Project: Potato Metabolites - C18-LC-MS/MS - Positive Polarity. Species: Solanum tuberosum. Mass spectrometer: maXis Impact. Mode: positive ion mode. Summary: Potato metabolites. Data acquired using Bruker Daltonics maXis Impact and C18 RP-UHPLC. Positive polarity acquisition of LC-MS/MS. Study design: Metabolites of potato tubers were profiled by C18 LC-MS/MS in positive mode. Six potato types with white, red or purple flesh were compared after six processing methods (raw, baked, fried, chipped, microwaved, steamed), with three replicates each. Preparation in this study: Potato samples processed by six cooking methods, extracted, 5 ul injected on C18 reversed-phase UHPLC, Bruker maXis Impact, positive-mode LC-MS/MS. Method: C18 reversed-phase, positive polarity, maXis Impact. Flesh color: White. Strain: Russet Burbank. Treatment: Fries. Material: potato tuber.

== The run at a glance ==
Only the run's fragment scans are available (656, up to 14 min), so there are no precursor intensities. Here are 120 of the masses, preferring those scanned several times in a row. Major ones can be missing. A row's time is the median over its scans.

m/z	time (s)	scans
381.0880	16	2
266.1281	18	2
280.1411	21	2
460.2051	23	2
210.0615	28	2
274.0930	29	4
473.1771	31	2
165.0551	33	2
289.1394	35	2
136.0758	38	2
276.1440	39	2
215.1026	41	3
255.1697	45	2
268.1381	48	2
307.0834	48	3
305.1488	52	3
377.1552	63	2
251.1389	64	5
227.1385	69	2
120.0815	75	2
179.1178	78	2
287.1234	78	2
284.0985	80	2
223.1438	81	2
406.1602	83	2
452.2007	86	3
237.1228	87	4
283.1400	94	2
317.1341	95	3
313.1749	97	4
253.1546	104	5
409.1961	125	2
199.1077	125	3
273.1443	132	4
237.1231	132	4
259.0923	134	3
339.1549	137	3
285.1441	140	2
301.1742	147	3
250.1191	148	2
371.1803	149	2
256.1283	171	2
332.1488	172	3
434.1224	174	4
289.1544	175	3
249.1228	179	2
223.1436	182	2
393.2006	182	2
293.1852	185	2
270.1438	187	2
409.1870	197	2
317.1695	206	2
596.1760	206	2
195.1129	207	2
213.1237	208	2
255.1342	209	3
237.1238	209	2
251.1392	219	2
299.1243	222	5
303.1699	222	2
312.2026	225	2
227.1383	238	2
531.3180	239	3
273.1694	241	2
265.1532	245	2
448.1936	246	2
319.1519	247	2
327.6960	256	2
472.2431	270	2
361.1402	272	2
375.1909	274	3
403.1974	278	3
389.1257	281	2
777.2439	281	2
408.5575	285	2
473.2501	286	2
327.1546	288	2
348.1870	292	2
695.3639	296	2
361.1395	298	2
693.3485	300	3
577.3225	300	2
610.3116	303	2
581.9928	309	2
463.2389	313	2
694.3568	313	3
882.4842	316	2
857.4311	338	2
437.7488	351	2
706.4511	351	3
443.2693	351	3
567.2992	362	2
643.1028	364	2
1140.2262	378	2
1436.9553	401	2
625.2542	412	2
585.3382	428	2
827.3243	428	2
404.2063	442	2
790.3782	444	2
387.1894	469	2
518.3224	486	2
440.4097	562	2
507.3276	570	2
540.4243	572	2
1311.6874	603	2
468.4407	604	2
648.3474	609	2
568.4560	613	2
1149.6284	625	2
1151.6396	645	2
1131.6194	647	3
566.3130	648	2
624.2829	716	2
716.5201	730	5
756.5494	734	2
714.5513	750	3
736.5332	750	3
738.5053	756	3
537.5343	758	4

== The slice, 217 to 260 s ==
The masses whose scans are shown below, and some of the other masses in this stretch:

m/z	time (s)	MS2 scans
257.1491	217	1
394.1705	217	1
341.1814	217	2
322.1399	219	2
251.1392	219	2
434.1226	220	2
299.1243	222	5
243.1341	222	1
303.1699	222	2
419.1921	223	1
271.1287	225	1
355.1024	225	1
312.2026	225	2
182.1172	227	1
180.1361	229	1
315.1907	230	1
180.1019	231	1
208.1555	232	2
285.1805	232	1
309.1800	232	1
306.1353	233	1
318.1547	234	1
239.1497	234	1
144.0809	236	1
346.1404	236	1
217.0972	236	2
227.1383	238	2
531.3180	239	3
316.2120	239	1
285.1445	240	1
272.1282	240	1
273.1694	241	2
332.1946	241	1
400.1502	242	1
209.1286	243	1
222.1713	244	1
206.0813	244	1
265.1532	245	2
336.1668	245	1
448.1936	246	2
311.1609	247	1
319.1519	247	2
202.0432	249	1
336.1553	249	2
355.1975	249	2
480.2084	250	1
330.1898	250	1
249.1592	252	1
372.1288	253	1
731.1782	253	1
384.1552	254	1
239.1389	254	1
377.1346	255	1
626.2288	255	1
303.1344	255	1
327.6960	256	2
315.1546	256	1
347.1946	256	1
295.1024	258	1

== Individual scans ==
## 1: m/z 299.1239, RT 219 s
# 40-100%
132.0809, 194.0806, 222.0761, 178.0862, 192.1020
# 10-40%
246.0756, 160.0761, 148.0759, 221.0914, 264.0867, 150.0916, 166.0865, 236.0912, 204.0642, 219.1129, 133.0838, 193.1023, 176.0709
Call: Ion formula probably C13H19N2O6+. Estimated probability 0.81.
Annotated peaks: m/z 132.0809 C9H10N+ | m/z 148.0759 C9H10NO+ | m/z 150.0916 C9H12NO+ | m/z 160.0761 C10H10NO+ | m/z 166.0865 C9H12NO2+ | m/z 176.0709 C10H10NO2+ | m/z 178.0862 C10H12NO2+ | m/z 192.1020 C11H14NO2+ | m/z 194.0806 C10H12NO3+ | m/z 204.0642 C11H10NO3+ | m/z 219.1129 C12H15N2O2+ loss of CH4O4 | m/z 221.0914 C11H13N2O3+ loss of C2H6O3 | m/z 222.0761 C11H12NO4+ loss of C2H7NO2 | m/z 236.0912 C12H14NO4+ loss of CH5NO2 | m/z 246.0756 C13H12NO4+ loss of 2 H2O + NH3 | m/z 264.0867 C13H14NO5+ loss of H2O + NH3

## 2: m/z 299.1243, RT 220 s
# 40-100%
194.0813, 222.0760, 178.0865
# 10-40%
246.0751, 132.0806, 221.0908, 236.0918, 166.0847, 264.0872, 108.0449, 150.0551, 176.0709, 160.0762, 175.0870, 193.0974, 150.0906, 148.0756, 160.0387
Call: Ion formula probably C13H19N2O6+. Estimated probability 0.81.
Annotated peaks: m/z 108.0449 C6H6NO+ | m/z 132.0806 C9H10N+ | m/z 148.0756 C9H10NO+ | m/z 150.0551 C8H8NO2+ | m/z 150.0906 C9H12NO+ | m/z 160.0387 C9H6NO2+ | m/z 160.0762 C10H10NO+ | m/z 175.0870 C10H11N2O+ | m/z 176.0709 C10H10NO2+ | m/z 178.0865 C10H12NO2+ | m/z 193.0974 C10H13N2O2+ | m/z 194.0813 C10H12NO3+ | m/z 221.0908 C11H13N2O3+ loss of C2H6O3 | m/z 222.0760 C11H12NO4+ loss of C2H7NO2 | m/z 236.0918 C12H14NO4+ loss of CH5NO2 | m/z 246.0751 C13H12NO4+ loss of 2 H2O + NH3 | m/z 264.0872 C13H14NO5+ loss of H2O + NH3

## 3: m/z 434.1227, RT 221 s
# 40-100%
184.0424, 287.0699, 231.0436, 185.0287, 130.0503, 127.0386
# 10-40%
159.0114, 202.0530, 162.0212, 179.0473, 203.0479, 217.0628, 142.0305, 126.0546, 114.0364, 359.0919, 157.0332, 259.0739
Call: C16H24N3O9S+; most likely C16H23N3O9S as [M+H]+. No structure assigned. Estimated probability 0.76. Likely class: Carboxylic acids and derivatives.
Annotated peaks: m/z 114.0364 C5H8NS+ | m/z 126.0546 C6H8NO2+ | m/z 127.0386 C6H7O3+ | m/z 130.0503 C5H8NO3+ | m/z 159.0114 C6H7O3S+ | m/z 179.0473 C5H11N2O3S+ | m/z 184.0424 C8H10NO2S+ | m/z 185.0287 C4H9O8+ | m/z 202.0530 C8H12NO3S+ | m/z 217.0628 C8H13N2O3S+ | m/z 231.0436 C8H11N2O4S+ | m/z 259.0739 C10H15N2O4S+ | m/z 287.0699 C11H15N2O5S+ | m/z 359.0919 C14H19N2O7S+ loss of C2H5NO2

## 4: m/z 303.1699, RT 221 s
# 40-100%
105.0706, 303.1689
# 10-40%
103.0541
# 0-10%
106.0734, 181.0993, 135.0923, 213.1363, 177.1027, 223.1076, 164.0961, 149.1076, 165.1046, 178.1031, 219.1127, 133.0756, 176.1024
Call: Ion formula probably C17H23N2O3+. Estimated probability 0.53.
Annotated peaks: m/z 103.0541 C8H7+ | m/z 105.0706 C8H9+ | m/z 133.0756 C8H9N2+ | m/z 135.0923 C8H11N2+ | m/z 149.1076 C9H13N2+ | m/z 177.1027 C10H13N2O+ | m/z 219.1127 C12H15N2O2+ loss of C5H8O | m/z 223.1076 C11H15N2O3+ loss of C6H8 | m/z 303.1689 precursor

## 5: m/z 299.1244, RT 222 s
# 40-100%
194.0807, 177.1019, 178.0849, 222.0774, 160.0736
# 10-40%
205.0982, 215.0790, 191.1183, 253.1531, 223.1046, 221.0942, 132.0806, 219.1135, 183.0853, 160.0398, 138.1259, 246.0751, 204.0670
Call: Ion formula probably C13H19N2O6+. A better scan would help confirm this. Estimated probability 0.80.
Annotated peaks: m/z 132.0806 C9H10N+ | m/z 160.0398 C9H6NO2+ | m/z 177.1019 C10H13N2O+ | m/z 183.0853 C6H15O6+ | m/z 191.1183 C11H15N2O+ | m/z 194.0807 C10H12NO3+ | m/z 204.0670 C11H10NO3+ | m/z 205.0982 C11H13N2O2+ loss of C2H6O4 | m/z 215.0790 C9H13NO5+• | m/z 219.1135 C12H15N2O2+ loss of CH4O4 | m/z 222.0774 C11H12NO4+ loss of C2H7NO2 | m/z 246.0751 C13H12NO4+ loss of 2 H2O + NH3

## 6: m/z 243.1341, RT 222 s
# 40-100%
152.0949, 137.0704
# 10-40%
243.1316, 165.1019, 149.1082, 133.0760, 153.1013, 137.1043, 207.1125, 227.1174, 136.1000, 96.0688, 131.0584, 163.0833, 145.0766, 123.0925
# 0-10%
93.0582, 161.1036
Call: C11H19N2O4+; most likely C11H18N2O4 as [M+H]+. No structure assigned. Estimated probability 0.93. Likely class: Diazines.
Annotated peaks: m/z 123.0925 C7H11N2+ | m/z 133.0760 C8H9N2+ | m/z 136.1000 C8H12N2+• | m/z 137.0704 C7H9N2O+ | m/z 145.0766 C9H9N2+ | m/z 149.1082 C9H13N2+ loss of C2H6O4 | m/z 152.0949 C8H12N2O+• | m/z 153.1013 C8H13N2O+ loss of C3H6O3 | m/z 165.1019 C9H13N2O+ loss of C2H6O3 | m/z 207.1125 C11H15N2O2+ loss of 2 H2O | m/z 243.1316 precursor

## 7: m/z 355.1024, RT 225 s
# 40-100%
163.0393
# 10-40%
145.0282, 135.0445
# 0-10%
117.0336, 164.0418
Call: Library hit: Chlorogenic Acid; C16H18O9; [M+H]+; O=C(C=Cc1ccc(O)c(O)c1)OC1CC(O)(C(=O)O)CC(O)C1O. Ambiguous: Cryptochlorogenic acid (O=C(C=Cc1ccc(O)c(O)c1)OC1C(O)CC(O)(C(=O)O)CC1O) fits too.
Annotated peaks: m/z 117.0336 C8H5O+ | m/z 135.0445 C8H7O2+ | m/z 145.0282 C9H5O2+ | m/z 163.0393 C9H7O3+

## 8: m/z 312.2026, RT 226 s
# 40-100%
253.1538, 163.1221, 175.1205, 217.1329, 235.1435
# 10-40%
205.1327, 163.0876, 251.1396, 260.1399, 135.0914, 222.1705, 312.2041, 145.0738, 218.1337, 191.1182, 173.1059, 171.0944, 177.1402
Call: Candidate ion formulas, none certain: C14H26N5O3+ 0.85. Top candidate: [M+H]+ of C14H25N5O3. If C14H26N5O3+: fragments: 253.1538 C13H21N2O3+, 251.1396 C13H19N2O3+, 235.1435 C13H19N2O2+, 222.1705 C11H20N5+, 217.1329 C13H17N2O+, 205.1327 C12H17N2O+, 191.1182 C11H15N2O+, 163.1221 C10H15N2+, 163.0876 C9H11N2O+, 135.0914 C8H11N2+. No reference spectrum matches.

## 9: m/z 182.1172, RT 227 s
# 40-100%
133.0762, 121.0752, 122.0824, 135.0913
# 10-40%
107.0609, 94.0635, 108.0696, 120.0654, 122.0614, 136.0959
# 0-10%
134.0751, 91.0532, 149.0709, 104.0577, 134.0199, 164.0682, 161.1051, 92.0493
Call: Ion formula probably C10H16NO2+. Some main peaks are unassigned, so the spectrum may be mixed.

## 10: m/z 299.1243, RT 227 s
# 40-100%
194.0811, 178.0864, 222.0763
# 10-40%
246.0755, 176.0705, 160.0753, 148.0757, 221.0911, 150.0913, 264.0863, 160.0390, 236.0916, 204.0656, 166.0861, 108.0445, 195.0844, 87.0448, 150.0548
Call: Ion formula probably C13H19N2O6+. Estimated probability 0.81.
Annotated peaks: m/z 87.0448 C4H7O2+ | m/z 108.0445 C6H6NO+ | m/z 148.0757 C9H10NO+ | m/z 150.0548 C8H8NO2+ | m/z 150.0913 C9H12NO+ | m/z 160.0390 C9H6NO2+ | m/z 160.0753 C10H10NO+ | m/z 166.0861 C9H12NO2+ | m/z 176.0705 C10H10NO2+ | m/z 178.0864 C10H12NO2+ | m/z 194.0811 C10H12NO3+ | m/z 204.0656 C11H10NO3+ | m/z 221.0911 C11H13N2O3+ loss of C2H6O3 | m/z 222.0763 C11H12NO4+ loss of C2H7NO2 | m/z 236.0916 C12H14NO4+ loss of CH5NO2 | m/z 246.0755 C13H12NO4+ loss of 2 H2O + NH3 | m/z 264.0863 C13H14NO5+ loss of H2O + NH3

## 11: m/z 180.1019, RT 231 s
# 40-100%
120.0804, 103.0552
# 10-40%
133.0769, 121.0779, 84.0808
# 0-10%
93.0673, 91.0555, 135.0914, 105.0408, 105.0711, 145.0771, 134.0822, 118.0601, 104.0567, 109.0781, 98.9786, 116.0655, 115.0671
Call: C10H14NO2+; most likely C10H13NO2 as [M+H]+. No structure assigned. Estimated probability 0.97.
Annotated peaks: m/z 84.0808 C5H10N+ loss of C5H4O2 | m/z 91.0555 C7H7+ loss of C3H7NO2 | m/z 103.0552 C8H7+ loss of C2H7NO2 | m/z 105.0711 C8H9+ loss of C2H5NO2 | m/z 120.0804 C8H10N+ loss of C2H4O2

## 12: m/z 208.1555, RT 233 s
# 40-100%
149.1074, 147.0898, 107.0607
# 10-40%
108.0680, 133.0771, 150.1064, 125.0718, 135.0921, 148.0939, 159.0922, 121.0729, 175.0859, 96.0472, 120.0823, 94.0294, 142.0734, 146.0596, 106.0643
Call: Ion formula probably C10H18N5+. A better scan would help confirm this. Some main peaks are unassigned, so the spectrum may be mixed.

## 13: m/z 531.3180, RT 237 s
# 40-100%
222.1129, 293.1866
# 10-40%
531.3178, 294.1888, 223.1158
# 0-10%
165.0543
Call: [M+H]+ of C28H42N4O6, probably Kukoamine A, O=C(CCc1ccc(O)c(O)c1)NCCCNCCCCNCCCNC(=O)CCc1ccc(O)c(O)c1. Estimated probability 0.80.
Annotated peaks: m/z 165.0543 C9H9O3+ (*C(=O)CCc1ccc(O)c(O)c1) | m/z 222.1129 C12H16NO3+ (*CCCNC(=O)CCc1ccc(O)c(O)c1) | m/z 293.1866 C16H25N2O3+ (*CCCCNCCCNC(=O)CCc1ccc(O)c(O)c1) | m/z 531.3178 precursor
Possible structures for C28H42N4O6 [M+H]+ (probability): Kukoamine A, O=C(CCc1ccc(O)c(O)c1)NCCCNCCCCNCCCNC(=O)CCc1ccc(O)c(O)c1: 0.80 | Kukoamine B, NCCCN(CCCCNCCCNC(=O)CCc1ccc(O)c(O)c1)C(=O)CCc1ccc(O)c(O)c1: 0.14 | something else: 0.06

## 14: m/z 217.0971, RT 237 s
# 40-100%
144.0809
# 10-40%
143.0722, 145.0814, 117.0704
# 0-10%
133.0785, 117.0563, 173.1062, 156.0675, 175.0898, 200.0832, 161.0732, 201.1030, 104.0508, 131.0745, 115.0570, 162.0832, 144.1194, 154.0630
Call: C12H13N2O2+; most likely C12H12N2O2 as [M+H]+. No structure assigned. Estimated probability 0.96. Likely class: Indoles and derivatives.
Annotated peaks: m/z 117.0704 C9H9+ | m/z 143.0722 C10H9N+• | m/z 144.0809 C10H10N+ loss of C2H3NO2 | m/z 173.1062 C11H13N2+ loss of CO2

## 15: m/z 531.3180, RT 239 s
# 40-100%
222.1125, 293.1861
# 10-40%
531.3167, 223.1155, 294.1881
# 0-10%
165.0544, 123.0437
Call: [M+H]+ of C28H42N4O6, probably Kukoamine A, O=C(CCc1ccc(O)c(O)c1)NCCCNCCCCNCCCNC(=O)CCc1ccc(O)c(O)c1. Estimated probability 0.80. Likely class: Phenols.
Annotated peaks: m/z 123.0437 C7H7O2+ (*Cc1ccc(O)c(O)c1) | m/z 165.0544 C9H9O3+ (*C(=O)CCc1ccc(O)c(O)c1) | m/z 222.1125 C12H16NO3+ (*CCCNC(=O)CCc1ccc(O)c(O)c1) | m/z 293.1861 C16H25N2O3+ (*CCCCNCCCNC(=O)CCc1ccc(O)c(O)c1) | m/z 531.3167 precursor
Possible structures for C28H42N4O6 [M+H]+ (probability): Kukoamine A, O=C(CCc1ccc(O)c(O)c1)NCCCNCCCCNCCCNC(=O)CCc1ccc(O)c(O)c1: 0.80 | Kukoamine B, NCCCN(CCCCNCCCNC(=O)CCc1ccc(O)c(O)c1)C(=O)CCc1ccc(O)c(O)c1: 0.14 | something else: 0.06

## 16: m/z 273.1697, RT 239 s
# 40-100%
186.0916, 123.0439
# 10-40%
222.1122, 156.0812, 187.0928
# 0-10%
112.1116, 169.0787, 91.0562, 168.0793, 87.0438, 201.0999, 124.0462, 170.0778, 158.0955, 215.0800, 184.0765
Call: Small ions: 156.0812 C11H10N+, 112.1116 C7H14N+, 87.0438 C4H7O2+. Candidate ion formulas, none certain: C15H21N4O+ 0.09. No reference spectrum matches.

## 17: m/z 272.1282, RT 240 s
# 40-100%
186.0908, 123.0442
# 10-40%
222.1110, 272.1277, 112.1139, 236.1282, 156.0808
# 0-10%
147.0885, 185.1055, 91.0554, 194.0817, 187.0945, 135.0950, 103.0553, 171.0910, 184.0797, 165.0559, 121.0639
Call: C16H18NO3+; most likely C16H17NO3 as [M+H]+. No structure assigned. Estimated probability 0.84.
Annotated peaks: m/z 91.0554 C7H7+ | m/z 103.0553 C8H7+ | m/z 121.0639 C8H9O+ | m/z 123.0442 C7H7O2+ | m/z 156.0808 C11H10N+ | m/z 165.0559 C9H9O3+ | m/z 186.0908 C12H12NO+ loss of C4H6O2 | m/z 194.0817 C10H12NO3+ loss of C6H6 | m/z 222.1110 C12H16NO3+ loss of C4H2 | m/z 272.1277 precursor

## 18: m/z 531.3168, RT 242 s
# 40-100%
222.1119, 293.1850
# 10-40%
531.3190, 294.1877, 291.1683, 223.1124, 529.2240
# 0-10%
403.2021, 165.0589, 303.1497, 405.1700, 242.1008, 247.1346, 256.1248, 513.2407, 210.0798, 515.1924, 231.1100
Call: Kukoamine A, O=C(CCc1ccc(O)c(O)c1)NCCCNCCCCNCCCNC(=O)CCc1ccc(O)c(O)c1 or a close isomer (C28H42N4O6, [M+H]+). Estimated probability 0.93. Likely class: Phenols.
Annotated peaks: m/z 222.1119 C12H16NO3+ | m/z 231.1100 C8H15N4O4+ | m/z 247.1346 C15H19O3+ | m/z 293.1850 C16H25N2O3+ | m/z 403.2021 C25H27N2O3+ | m/z 531.3190 precursor
Possible structures for C28H42N4O6 [M+H]+ (probability): Kukoamine A, O=C(CCc1ccc(O)c(O)c1)NCCCNCCCCNCCCNC(=O)CCc1ccc(O)c(O)c1: 0.49 | Kukoamine B, NCCCN(CCCCNCCCNC(=O)CCc1ccc(O)c(O)c1)C(=O)CCc1ccc(O)c(O)c1: 0.37 | Kukoamine C, NCCCN(CCCCN(CCCN)C(=O)CCc1ccc(O)c(O)c1)C(=O)CCc1ccc(O)c(O)c1: 0.06 | Kukoamine D, NCCCNCCCCN(CCCNC(=O)CCc1ccc(O)c(O)c1)C(=O)CCc1ccc(O)c(O)c1: 0.03 | something else: 0.05

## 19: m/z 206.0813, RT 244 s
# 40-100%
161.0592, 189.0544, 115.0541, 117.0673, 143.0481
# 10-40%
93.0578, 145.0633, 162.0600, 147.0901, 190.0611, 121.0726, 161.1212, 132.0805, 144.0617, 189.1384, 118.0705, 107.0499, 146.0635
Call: Composition C11H12NO3+; not identified further. Some main peaks are unassigned, so the spectrum may be mixed.

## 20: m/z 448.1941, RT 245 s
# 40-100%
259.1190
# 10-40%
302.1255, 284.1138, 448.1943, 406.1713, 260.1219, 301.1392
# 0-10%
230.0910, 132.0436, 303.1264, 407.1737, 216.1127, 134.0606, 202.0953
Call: [M+H]+ of C19H25N7O6; best candidate, uncertain: NC1=NC2NCC(CNc3ccc(C(=O)NC(CCC(=O)O)C(=O)O)cc3)NC2C(=O)N1. Estimated probability 0.58. Likely class: Carboxylic acids and derivatives.
Annotated peaks: m/z 132.0436 C8H6NO+ | m/z 134.0606 C8H8NO+ | m/z 216.1127 C12H14N3O+ | m/z 302.1255 C14H16N5O3+ | m/z 406.1713 C18H24N5O6+ loss of CH2N2 | m/z 448.1943 precursor
Possible structures for C19H25N7O6 [M+H]+ (probability): NC1=NC2NCC(CNc3ccc(C(=O)NC(CCC(=O)O)C(=O)O)cc3)NC2C(=O)N1: 0.58 | something else: 0.42

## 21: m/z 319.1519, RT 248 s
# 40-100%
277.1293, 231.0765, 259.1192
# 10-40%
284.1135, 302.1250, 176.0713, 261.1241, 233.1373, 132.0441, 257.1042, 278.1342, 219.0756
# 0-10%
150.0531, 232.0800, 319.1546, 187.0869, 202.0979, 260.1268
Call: Ion formula probably C14H19N6O3+. A better scan would help confirm this. Estimated probability 0.72.
Annotated peaks: m/z 132.0441 C8H6NO+ | m/z 176.0713 C10H10NO2+ | m/z 187.0869 C11H11N2O+ | m/z 202.0979 C11H12N3O+ | m/z 219.0756 C11H11N2O3+ | m/z 231.0765 C12H11N2O3+ loss of C2H8N4 | m/z 257.1042 C13H13N4O2+ loss of CH6N2O | m/z 259.1192 C13H15N4O2+ loss of CH4N2O | m/z 277.1293 C13H17N4O3+ loss of CH2N2 | m/z 284.1135 C14H14N5O2+ loss of H2O + NH3 | m/z 302.1250 C14H16N5O3+ loss of NH3

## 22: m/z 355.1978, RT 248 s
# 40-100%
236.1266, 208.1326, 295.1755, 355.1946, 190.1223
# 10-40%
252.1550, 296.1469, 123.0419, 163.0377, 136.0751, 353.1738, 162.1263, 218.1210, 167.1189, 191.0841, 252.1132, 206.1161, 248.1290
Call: Losses from the precursor: C2H4O2 to 295.1755. Small ions: 167.1189 C9H15N2O+. No formula scored well. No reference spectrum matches.

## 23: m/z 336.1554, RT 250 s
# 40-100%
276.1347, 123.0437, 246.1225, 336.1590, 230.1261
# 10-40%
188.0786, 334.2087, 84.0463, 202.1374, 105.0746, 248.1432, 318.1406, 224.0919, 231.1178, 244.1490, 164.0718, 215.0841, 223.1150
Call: Ion formula probably C16H22N3O5+. Estimated probability 0.57.
Annotated peaks: m/z 123.0437 C7H7O2+ | m/z 164.0718 C9H10NO2+ | m/z 224.0919 C11H14NO4+ | m/z 246.1225 C13H16N3O2+ loss of C3H6O3 | m/z 276.1347 C14H18N3O3+ loss of C2H4O2 | m/z 336.1590 precursor

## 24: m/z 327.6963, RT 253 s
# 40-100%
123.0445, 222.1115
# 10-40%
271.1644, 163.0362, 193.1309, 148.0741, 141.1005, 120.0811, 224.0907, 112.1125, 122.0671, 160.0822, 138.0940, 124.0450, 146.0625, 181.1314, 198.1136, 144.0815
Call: Small ions: 120.0811 C8H10N+, 112.1125 C7H14N+. No formula scored well. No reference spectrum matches.

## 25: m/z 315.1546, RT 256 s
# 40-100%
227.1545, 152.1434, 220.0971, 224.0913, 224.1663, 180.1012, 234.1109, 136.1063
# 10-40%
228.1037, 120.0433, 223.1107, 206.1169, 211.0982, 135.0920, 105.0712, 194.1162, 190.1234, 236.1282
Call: Losses from the precursor: C3H9NO2 to 224.0913, C6H12O6 to 135.0920. Small ions: 152.1434 C10H18N+. No formula scored well. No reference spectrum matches.

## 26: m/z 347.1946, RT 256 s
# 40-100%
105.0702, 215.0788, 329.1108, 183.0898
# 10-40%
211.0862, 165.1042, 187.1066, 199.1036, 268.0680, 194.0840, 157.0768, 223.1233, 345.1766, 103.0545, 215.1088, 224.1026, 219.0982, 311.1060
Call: Small ions: 105.0702 C8H9+, 103.0545 C8H7+. No formula scored well. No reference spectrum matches.

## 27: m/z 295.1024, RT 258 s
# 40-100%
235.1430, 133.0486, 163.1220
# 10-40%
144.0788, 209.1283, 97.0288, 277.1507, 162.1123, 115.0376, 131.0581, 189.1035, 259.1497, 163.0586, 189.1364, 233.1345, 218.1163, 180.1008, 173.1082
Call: Losses from the precursor: C6H10O5 to 133.0486, C6H12O6 to 115.0376. No formula scored well. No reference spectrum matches.

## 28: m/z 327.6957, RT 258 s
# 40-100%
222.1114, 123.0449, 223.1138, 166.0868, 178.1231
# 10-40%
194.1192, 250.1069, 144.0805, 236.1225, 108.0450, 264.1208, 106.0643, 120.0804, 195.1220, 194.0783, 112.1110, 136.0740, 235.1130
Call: Small ions: 123.0449 C7H7O2+, 120.0804 C8H10N+, 112.1110 C7H14N+. No formula scored well. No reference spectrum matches.

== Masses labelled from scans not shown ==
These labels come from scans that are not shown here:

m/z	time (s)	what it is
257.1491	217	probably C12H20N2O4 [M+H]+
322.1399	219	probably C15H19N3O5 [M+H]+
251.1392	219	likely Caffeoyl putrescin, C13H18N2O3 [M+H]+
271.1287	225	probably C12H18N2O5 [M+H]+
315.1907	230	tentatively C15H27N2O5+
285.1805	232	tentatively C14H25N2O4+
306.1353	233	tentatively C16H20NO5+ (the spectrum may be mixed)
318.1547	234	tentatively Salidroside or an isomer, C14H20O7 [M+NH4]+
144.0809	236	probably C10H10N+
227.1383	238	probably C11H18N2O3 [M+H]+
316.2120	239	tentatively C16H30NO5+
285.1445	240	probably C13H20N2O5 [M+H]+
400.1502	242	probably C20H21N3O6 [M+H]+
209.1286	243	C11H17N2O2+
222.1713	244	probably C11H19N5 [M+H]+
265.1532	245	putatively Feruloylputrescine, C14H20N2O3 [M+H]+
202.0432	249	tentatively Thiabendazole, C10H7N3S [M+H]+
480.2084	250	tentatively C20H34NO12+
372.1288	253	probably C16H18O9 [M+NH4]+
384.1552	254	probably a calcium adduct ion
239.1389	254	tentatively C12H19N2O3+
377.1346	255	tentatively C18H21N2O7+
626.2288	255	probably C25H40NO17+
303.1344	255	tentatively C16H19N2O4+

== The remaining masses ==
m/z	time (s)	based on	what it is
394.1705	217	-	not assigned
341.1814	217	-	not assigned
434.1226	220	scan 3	probably C16H23N3O9S [M+H]+
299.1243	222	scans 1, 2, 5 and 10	tentatively C13H19N2O6+
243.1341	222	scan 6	probably C11H18N2O4 [M+H]+
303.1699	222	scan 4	tentatively C17H23N2O3+
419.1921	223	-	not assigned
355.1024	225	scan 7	putatively Chlorogenic Acid or an isomer, C16H18O9 [M+H]+
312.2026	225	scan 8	not assigned
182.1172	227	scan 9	tentatively C10H16NO2+ (the spectrum may be mixed)
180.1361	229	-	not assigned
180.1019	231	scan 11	probably C10H13NO2 [M+H]+
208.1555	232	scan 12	tentatively C10H18N5+ (the spectrum may be mixed)
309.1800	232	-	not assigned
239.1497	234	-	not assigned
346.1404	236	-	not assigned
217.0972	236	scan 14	probably C12H12N2O2 [M+H]+
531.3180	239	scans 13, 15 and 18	likely Kukoamine A, C28H42N4O6 [M+H]+
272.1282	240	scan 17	probably C16H17NO3 [M+H]+
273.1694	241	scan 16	not assigned
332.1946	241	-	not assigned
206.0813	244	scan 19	probably C11H12NO3+ (the spectrum may be mixed)
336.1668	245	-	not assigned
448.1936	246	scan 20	tentatively NC1=NC2NCC(CNc3ccc(C(=O)NC(CCC(=O)O)C(=O)O)cc3)NC2C(=O)N1, C19H25N7O6 [M+H]+
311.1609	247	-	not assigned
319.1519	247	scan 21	tentatively C14H19N6O3+
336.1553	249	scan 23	tentatively C16H22N3O5+
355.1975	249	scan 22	not assigned
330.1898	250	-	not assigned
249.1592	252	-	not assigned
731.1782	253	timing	probably [2M+Na]+ of the molecule that gives 372.1288 (C16H18O9)
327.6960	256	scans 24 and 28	not assigned
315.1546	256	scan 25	not assigned
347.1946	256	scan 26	not assigned
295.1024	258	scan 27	not assigned

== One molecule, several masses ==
- At 253 s, 2 masses probably come from one molecule, C16H18O9: 372.1288 [M+NH4]+ and 731.1782 [2M+Na]+.